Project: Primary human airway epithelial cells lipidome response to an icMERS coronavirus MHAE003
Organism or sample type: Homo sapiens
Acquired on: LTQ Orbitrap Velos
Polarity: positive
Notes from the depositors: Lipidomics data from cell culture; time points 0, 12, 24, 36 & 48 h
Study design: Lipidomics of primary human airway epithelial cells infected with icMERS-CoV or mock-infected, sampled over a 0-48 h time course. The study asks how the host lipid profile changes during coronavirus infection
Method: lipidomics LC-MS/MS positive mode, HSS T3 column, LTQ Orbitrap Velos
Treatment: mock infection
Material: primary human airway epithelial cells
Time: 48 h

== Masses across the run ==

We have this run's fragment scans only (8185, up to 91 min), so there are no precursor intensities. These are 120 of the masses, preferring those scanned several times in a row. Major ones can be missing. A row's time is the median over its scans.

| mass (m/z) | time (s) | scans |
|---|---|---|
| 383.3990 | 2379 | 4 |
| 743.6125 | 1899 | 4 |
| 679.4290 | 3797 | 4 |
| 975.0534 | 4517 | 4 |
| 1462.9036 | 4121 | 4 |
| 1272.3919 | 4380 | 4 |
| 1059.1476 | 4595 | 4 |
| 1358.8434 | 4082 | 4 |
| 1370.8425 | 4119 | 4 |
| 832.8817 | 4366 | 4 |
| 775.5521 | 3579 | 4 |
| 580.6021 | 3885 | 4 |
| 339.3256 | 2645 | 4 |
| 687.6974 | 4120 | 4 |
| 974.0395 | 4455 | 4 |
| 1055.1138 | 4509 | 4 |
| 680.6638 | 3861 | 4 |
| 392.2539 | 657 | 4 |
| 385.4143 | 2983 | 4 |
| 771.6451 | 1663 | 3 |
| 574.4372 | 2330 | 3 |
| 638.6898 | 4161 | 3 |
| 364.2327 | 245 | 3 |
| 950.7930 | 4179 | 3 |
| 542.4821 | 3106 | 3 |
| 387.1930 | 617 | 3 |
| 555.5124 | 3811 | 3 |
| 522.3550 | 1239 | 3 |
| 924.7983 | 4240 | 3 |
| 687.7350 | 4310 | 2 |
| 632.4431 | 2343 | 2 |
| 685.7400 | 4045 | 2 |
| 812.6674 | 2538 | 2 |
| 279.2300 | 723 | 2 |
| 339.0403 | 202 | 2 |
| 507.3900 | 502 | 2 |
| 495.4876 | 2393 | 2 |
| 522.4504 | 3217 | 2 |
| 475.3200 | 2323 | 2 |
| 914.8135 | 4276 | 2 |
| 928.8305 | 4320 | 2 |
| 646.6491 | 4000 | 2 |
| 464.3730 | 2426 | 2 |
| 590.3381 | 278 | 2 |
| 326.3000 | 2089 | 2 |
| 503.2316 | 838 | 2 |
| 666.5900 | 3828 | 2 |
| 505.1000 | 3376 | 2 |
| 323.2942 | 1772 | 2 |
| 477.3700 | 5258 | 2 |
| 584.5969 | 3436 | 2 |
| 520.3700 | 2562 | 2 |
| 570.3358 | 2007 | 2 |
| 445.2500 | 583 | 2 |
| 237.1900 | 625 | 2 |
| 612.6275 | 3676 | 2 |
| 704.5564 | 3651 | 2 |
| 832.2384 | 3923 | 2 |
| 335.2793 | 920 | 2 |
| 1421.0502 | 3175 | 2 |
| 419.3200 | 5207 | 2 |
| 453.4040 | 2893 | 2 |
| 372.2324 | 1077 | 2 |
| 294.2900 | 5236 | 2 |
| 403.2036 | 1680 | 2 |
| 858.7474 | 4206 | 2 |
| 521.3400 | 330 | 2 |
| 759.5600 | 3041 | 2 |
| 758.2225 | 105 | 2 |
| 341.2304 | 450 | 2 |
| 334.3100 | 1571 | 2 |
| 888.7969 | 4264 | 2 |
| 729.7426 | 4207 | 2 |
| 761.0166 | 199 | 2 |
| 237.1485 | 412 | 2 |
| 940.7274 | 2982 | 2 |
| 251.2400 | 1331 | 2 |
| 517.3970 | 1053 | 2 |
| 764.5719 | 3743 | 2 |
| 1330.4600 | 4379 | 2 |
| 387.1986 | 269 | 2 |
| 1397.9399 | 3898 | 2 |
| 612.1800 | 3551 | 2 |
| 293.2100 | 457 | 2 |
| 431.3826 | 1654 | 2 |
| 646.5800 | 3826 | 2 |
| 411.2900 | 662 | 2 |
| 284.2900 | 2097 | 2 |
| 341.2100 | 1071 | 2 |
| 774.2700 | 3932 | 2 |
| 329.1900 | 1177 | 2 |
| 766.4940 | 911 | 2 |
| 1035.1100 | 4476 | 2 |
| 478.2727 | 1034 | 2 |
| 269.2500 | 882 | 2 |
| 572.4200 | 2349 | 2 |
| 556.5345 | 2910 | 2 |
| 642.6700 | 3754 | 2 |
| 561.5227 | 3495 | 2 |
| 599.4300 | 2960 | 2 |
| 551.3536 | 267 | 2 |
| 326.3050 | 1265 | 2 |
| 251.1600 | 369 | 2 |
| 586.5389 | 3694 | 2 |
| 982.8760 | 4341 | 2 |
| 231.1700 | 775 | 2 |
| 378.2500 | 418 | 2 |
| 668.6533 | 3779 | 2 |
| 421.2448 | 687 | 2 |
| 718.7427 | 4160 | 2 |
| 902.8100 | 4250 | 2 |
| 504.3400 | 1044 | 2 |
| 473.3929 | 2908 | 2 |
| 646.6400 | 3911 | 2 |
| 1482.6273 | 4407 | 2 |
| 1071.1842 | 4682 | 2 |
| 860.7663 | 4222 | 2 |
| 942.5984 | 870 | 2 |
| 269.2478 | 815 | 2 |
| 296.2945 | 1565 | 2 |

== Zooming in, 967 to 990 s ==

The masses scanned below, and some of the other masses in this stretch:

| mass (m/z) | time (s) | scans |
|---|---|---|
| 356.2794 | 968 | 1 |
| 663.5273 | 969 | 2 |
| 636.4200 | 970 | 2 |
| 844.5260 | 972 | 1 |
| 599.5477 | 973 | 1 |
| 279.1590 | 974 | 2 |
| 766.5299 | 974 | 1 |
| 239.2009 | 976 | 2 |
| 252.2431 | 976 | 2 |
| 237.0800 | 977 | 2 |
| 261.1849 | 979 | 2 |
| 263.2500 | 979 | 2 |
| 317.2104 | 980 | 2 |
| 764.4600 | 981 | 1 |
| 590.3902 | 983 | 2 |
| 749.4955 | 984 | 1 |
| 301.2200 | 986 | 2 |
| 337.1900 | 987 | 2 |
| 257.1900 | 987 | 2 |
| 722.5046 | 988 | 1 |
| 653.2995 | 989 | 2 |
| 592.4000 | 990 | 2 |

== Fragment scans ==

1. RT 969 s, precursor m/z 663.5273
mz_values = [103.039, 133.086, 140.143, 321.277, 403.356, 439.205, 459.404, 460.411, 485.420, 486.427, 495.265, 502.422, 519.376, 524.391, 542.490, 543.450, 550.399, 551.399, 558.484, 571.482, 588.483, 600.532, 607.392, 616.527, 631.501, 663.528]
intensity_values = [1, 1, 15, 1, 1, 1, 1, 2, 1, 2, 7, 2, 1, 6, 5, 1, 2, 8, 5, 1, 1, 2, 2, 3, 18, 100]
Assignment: Losses from the precursor: CH4O to 631.501. Fragments with one fitting formula: 140.143 C9H18N+.

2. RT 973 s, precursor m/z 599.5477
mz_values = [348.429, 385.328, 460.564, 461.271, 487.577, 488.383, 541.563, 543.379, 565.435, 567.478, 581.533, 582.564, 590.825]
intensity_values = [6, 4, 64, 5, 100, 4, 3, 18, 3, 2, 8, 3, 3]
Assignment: Ion formula probably C35H67N8+. A better scan would help confirm this. Much of the strong signal is not assigned to this ion.

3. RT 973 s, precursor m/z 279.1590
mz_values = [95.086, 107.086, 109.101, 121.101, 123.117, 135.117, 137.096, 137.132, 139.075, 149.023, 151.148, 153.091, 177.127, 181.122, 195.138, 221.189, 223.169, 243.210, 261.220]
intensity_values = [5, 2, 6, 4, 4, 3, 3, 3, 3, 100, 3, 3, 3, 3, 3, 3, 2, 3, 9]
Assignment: Likely formula C16H22O4 ([M+H]+, ion C16H23O4+).
Peaks: 95.086 = C7H11+ | 109.101 = C8H13+ | 121.101 = C9H13+ | 123.117 = C9H15+ | 149.023 = C8H5O3+

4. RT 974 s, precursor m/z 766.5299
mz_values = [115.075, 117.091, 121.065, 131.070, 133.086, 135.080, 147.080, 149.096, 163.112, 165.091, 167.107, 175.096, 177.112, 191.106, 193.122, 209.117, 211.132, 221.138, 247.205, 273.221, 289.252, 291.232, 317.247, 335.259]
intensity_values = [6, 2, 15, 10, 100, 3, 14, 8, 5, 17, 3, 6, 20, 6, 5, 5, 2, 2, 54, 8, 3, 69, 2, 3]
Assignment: [M+NH4]+ of C39H72O13; a weak lead is CCCCCCCCCc1ccc(OCCOCCOCCOCCOCCOCCOCCOCCOCCOCCOCCOCCO)cc1 or something close to it. Class: Phenol ethers.
Structure candidates for C39H72O13 [M+NH4]+, most likely first: CCCCCCCCCc1ccc(OCCOCCOCCOCCOCCOCCOCCOCCOCCOCCOCCOCCO)cc1 36% | CCC(C)CCC(CC)c1ccc(OCCOCCOCCOCCOCCOCCOCCOCCOCCOCCOCCOCCO)cc1 4% | CCCCCCC(C)(C)c1ccc(OCCOCCOCCOCCOCCOCCOCCOCCOCCOCCOCCOCCO)cc1 3% | not listed 57%
Peaks: 115.075 = C6H11O2+ | 121.065 = C8H9O+ | 131.070 = C6H11O3+ | 133.086 = C6H13O3+ | 147.080 = C10H11O+ | 149.096 = C10H13O+ | 163.112 = C11H15O+ | 165.091 = C10H13O2+ | 175.096 = C8H15O4+ | 177.112 = C8H17O4+ | 191.106 = C12H15O2+ | 193.122 = C12H17O2+ | 209.117 = C12H17O3+ | 247.205 = C17H27O+ | 273.221 = C19H29O+ | 291.232 = C19H31O2+

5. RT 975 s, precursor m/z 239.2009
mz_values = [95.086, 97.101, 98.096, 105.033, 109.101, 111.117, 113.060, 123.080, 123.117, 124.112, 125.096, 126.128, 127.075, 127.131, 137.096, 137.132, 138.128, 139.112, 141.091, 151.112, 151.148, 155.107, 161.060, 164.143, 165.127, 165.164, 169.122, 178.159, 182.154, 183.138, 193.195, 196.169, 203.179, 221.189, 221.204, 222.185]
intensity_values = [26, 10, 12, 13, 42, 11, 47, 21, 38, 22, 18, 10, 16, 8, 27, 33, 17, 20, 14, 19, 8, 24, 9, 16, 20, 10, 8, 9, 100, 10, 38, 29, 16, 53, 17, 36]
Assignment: Likely formula C15H26O2 ([M+H]+, ion C15H27O2+).
Peaks: 95.086 = C7H11+ | 97.101 = C7H13+ | 109.101 = C8H13+ | 111.117 = C8H15+ | 113.060 = C6H9O2+ | 123.080 = C8H11O+ | 123.117 = C9H15+ | 125.096 = C8H13O+ | 127.075 = C7H11O2+ | 137.096 = C9H13O+ | 137.132 = C10H17+ | 139.112 = C9H15O+ | 141.091 = C8H13O2+ | 151.112 = C10H15O+ | 151.148 = C11H19+ | 155.107 = C9H15O2+ | 165.127 = C11H17O+ | 165.164 = C12H21+ | 169.122 = C10H17O2+ | 183.138 = C11H19O2+ | 193.195 = C14H25+ | 203.179 = C15H23+ | 221.189 = C15H25O+

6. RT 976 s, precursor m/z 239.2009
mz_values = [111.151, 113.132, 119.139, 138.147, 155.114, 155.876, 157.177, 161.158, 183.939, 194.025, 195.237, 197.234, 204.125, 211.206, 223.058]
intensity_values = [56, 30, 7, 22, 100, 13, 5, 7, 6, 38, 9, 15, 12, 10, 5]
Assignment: Ion formula probably C15H27O2+. A better scan would help confirm this. Much of the strong signal is not assigned to this ion.

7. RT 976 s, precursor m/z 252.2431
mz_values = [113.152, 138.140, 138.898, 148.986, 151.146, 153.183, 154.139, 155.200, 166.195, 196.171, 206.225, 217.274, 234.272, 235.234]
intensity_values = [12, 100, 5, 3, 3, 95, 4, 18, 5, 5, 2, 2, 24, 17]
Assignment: Composition C15H30N3+; not identified further. A better scan would help confirm this. Much of the strong signal is not assigned to this ion.

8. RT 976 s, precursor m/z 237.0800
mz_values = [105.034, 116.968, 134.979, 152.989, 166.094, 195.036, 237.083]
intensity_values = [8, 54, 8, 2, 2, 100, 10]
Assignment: Ion formula probably C10H13N4OS+. A better scan would help confirm this. Much of the strong signal is not assigned to this ion.

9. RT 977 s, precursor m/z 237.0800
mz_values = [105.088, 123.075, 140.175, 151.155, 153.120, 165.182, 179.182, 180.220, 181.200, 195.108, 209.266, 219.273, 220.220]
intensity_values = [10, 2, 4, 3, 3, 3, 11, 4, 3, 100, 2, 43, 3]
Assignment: Ion formula probably C10H13N4OS+. A better scan would help confirm this. Much of the strong signal is not assigned to this ion.

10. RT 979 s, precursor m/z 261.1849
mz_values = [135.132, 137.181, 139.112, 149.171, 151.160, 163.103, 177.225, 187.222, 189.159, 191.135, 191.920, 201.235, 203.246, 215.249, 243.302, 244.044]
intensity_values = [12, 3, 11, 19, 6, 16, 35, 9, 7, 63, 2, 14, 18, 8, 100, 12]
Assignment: Composition C17H25O2+; not identified further. A better scan would help confirm this. Much of the strong signal is not assigned to this ion.

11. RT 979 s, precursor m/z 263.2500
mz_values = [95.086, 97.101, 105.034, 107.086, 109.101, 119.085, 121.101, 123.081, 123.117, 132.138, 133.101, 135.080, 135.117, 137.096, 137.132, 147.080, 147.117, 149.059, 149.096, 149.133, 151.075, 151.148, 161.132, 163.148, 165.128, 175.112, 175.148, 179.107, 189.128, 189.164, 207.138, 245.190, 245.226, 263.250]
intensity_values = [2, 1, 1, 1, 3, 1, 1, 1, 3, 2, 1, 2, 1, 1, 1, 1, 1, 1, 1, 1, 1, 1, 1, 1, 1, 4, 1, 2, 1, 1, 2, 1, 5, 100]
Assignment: Fragments with one fitting formula: 163.148 C12H19+, 149.133 C11H17+, 147.117 C11H15+, 137.132 C10H17+, 135.117 C10H15+, 133.101 C10H13+, 123.117 C9H15+, 121.101 C9H13+, 119.085 C9H11+, 109.101 C8H13+, 107.086 C8H11+, 97.101 C7H13+, 95.086 C7H11+.

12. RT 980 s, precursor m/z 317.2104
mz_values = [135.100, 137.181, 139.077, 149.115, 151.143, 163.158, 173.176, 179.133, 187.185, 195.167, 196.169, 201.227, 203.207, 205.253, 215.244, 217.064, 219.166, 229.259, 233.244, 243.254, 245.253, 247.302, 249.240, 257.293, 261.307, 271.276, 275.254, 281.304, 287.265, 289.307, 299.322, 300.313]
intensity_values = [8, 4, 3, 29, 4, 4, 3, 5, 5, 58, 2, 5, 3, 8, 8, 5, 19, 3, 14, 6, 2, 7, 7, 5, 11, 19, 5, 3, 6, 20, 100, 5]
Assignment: Composition C20H29O3+; not identified further. A better scan would help confirm this. Much of the strong signal is not assigned to this ion.

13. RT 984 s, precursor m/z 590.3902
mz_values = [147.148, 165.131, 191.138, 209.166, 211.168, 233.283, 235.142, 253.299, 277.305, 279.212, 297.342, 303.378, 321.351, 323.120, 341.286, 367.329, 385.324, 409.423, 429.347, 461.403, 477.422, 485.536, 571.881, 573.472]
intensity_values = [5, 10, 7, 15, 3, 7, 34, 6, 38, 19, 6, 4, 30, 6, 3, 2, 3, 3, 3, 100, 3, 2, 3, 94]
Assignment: Composition C30H56NO10+; not identified further. A better scan would help confirm this. Much of the strong signal is not assigned to this ion.

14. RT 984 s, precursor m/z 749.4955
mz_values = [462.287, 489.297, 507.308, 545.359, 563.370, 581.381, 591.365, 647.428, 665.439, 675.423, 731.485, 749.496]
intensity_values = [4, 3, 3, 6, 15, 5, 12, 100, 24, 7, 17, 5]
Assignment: Candidate ion formulas, none certain: C46H69O8+, score 0.69; C44H70NaO8+, score 0.19; C41H69N2O10+, score 0.09. The first would be C46H68O8 as [M+H]+. Assuming C46H69O8+: assigned ions: 731.485 C46H67O7+, 675.423 C42H59O7+, 665.439 C41H61O7+, 647.428 C41H59O6+, 591.365 C37H51O6+, 581.381 C36H53O6+, 563.370 C36H51O5+, 545.359 C36H49O4+. Losses from the precursor: H2O to 731.485.

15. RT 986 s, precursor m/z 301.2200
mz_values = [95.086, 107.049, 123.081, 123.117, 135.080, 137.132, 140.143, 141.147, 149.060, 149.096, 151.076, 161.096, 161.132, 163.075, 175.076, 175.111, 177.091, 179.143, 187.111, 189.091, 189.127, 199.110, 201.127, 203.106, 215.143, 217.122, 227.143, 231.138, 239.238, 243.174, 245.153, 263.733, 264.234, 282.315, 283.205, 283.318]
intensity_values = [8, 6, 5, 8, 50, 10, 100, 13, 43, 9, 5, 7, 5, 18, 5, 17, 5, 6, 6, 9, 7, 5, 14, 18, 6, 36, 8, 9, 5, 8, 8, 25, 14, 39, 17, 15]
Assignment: Fragments with one fitting formula: 137.132 C10H17+, 123.117 C9H15+, 95.086 C7H11+.

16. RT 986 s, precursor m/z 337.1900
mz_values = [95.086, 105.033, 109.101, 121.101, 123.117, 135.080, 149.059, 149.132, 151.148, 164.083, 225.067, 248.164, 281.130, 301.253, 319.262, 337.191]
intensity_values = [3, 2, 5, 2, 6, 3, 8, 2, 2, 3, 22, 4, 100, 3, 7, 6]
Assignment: Ion formula probably C21H25N2O2+.
Peaks: 109.101 = C8H13+ | 123.117 = C9H15+ | 149.059 = C9H9O2+ | 225.067 = C13H9N2O2+ | 281.130 = C17H17N2O2+ | 337.191 = C21H25N2O2+ precursor

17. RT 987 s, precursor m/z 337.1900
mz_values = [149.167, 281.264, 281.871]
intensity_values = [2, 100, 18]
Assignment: Ion formula probably C21H25N2O2+. Much of the strong signal is not assigned to this ion.

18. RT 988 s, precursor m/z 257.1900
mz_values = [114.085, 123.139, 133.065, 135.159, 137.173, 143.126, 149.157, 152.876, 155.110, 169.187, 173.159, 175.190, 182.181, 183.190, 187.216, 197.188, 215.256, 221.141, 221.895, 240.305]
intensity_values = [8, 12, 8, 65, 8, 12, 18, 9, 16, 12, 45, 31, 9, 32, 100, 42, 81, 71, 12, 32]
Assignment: Composition C18H25O+; not identified further. A better scan would help confirm this. Much of the strong signal is not assigned to this ion.

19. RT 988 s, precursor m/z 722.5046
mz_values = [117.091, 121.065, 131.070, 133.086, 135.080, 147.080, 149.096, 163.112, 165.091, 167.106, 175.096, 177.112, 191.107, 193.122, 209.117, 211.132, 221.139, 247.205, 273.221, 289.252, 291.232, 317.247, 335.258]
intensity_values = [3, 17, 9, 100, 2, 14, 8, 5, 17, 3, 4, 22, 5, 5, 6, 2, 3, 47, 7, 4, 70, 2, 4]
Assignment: [M+NH4]+ of C37H68O12; a weak lead is CCCCCCCCCc1ccc(OCCOCCOCCOCCOCCOCCOCCOCCOCCOCCOCCO)cc1 or something close to it. Class: Phenol ethers.
Structure candidates for C37H68O12 [M+NH4]+, most likely first: CCCCCCCCCc1ccc(OCCOCCOCCOCCOCCOCCOCCOCCOCCOCCOCCO)cc1 39% | CCCCCCC(C)(C)c1ccc(OCCOCCOCCOCCOCCOCCOCCOCCOCCOCCOCCO)cc1 5% | CCC(C)CCC(CC)c1ccc(OCCOCCOCCOCCOCCOCCOCCOCCOCCOCCOCCO)cc1 5% | CCCCCC(C)(CC)c1ccc(OCCOCCOCCOCCOCCOCCOCCOCCOCCOCCOCCO)cc1 4% | not listed 47%
Peaks: 121.065 = C8H9O+ | 131.070 = C6H11O3+ | 133.086 = C6H13O3+ | 147.080 = C10H11O+ | 149.096 = C10H13O+ | 163.112 = C11H15O+ | 165.091 = C10H13O2+ | 175.096 = C8H15O4+ | 177.112 = C8H17O4+ | 191.107 = C12H15O2+ | 193.122 = C12H17O2+ | 209.117 = C12H17O3+ | 247.205 = C17H27O+ | 273.221 = C19H29O+ | 291.232 = C19H31O2+

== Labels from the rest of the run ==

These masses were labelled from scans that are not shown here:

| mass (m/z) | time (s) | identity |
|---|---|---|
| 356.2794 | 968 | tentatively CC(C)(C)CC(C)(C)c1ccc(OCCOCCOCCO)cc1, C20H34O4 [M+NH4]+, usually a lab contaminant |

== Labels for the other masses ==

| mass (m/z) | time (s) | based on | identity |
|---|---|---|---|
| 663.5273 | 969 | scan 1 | not assigned |
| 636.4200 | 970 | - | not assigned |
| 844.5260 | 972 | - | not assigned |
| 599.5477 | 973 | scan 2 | tentatively C35H67N8+ (the spectrum may be mixed) |
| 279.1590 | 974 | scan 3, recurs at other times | probably C16H22O4 [M+H]+ (perhaps background, or a peak's tail) |
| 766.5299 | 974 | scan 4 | tentatively CCCCCCCCCc1ccc(OCCOCCOCCOCCOCCOCCOCCOCCOCCOCCOCCOCCO)cc1 or an isomer, C39H72O13 [M+NH4]+, usually a lab contaminant |
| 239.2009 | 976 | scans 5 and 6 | probably C15H26O2 [M+H]+ |
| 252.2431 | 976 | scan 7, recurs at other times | probably C15H30N3+ (the spectrum may be mixed) (perhaps background, or a peak's tail) |
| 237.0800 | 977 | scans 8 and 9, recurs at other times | tentatively C10H13N4OS+ (the spectrum may be mixed) (perhaps background, or a peak's tail) |
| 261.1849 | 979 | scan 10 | probably C17H25O2+ (the spectrum may be mixed) |
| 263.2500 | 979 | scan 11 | not assigned |
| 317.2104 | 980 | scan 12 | probably C20H29O3+ (the spectrum may be mixed) |
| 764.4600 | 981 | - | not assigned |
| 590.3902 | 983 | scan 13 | probably C30H56NO10+ (the spectrum may be mixed), in a PEG-type series, so probably a contaminant |
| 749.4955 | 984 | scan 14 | not assigned |
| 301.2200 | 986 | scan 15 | not assigned |
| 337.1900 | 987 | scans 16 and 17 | tentatively C21H25N2O2+ |
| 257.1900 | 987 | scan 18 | probably C18H25O+ (the spectrum may be mixed) |
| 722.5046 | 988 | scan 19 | tentatively CCCCCCCCCc1ccc(OCCOCCOCCOCCOCCOCCOCCOCCOCCOCCOCCO)cc1 or an isomer, C37H68O12 [M+NH4]+, usually a lab contaminant |
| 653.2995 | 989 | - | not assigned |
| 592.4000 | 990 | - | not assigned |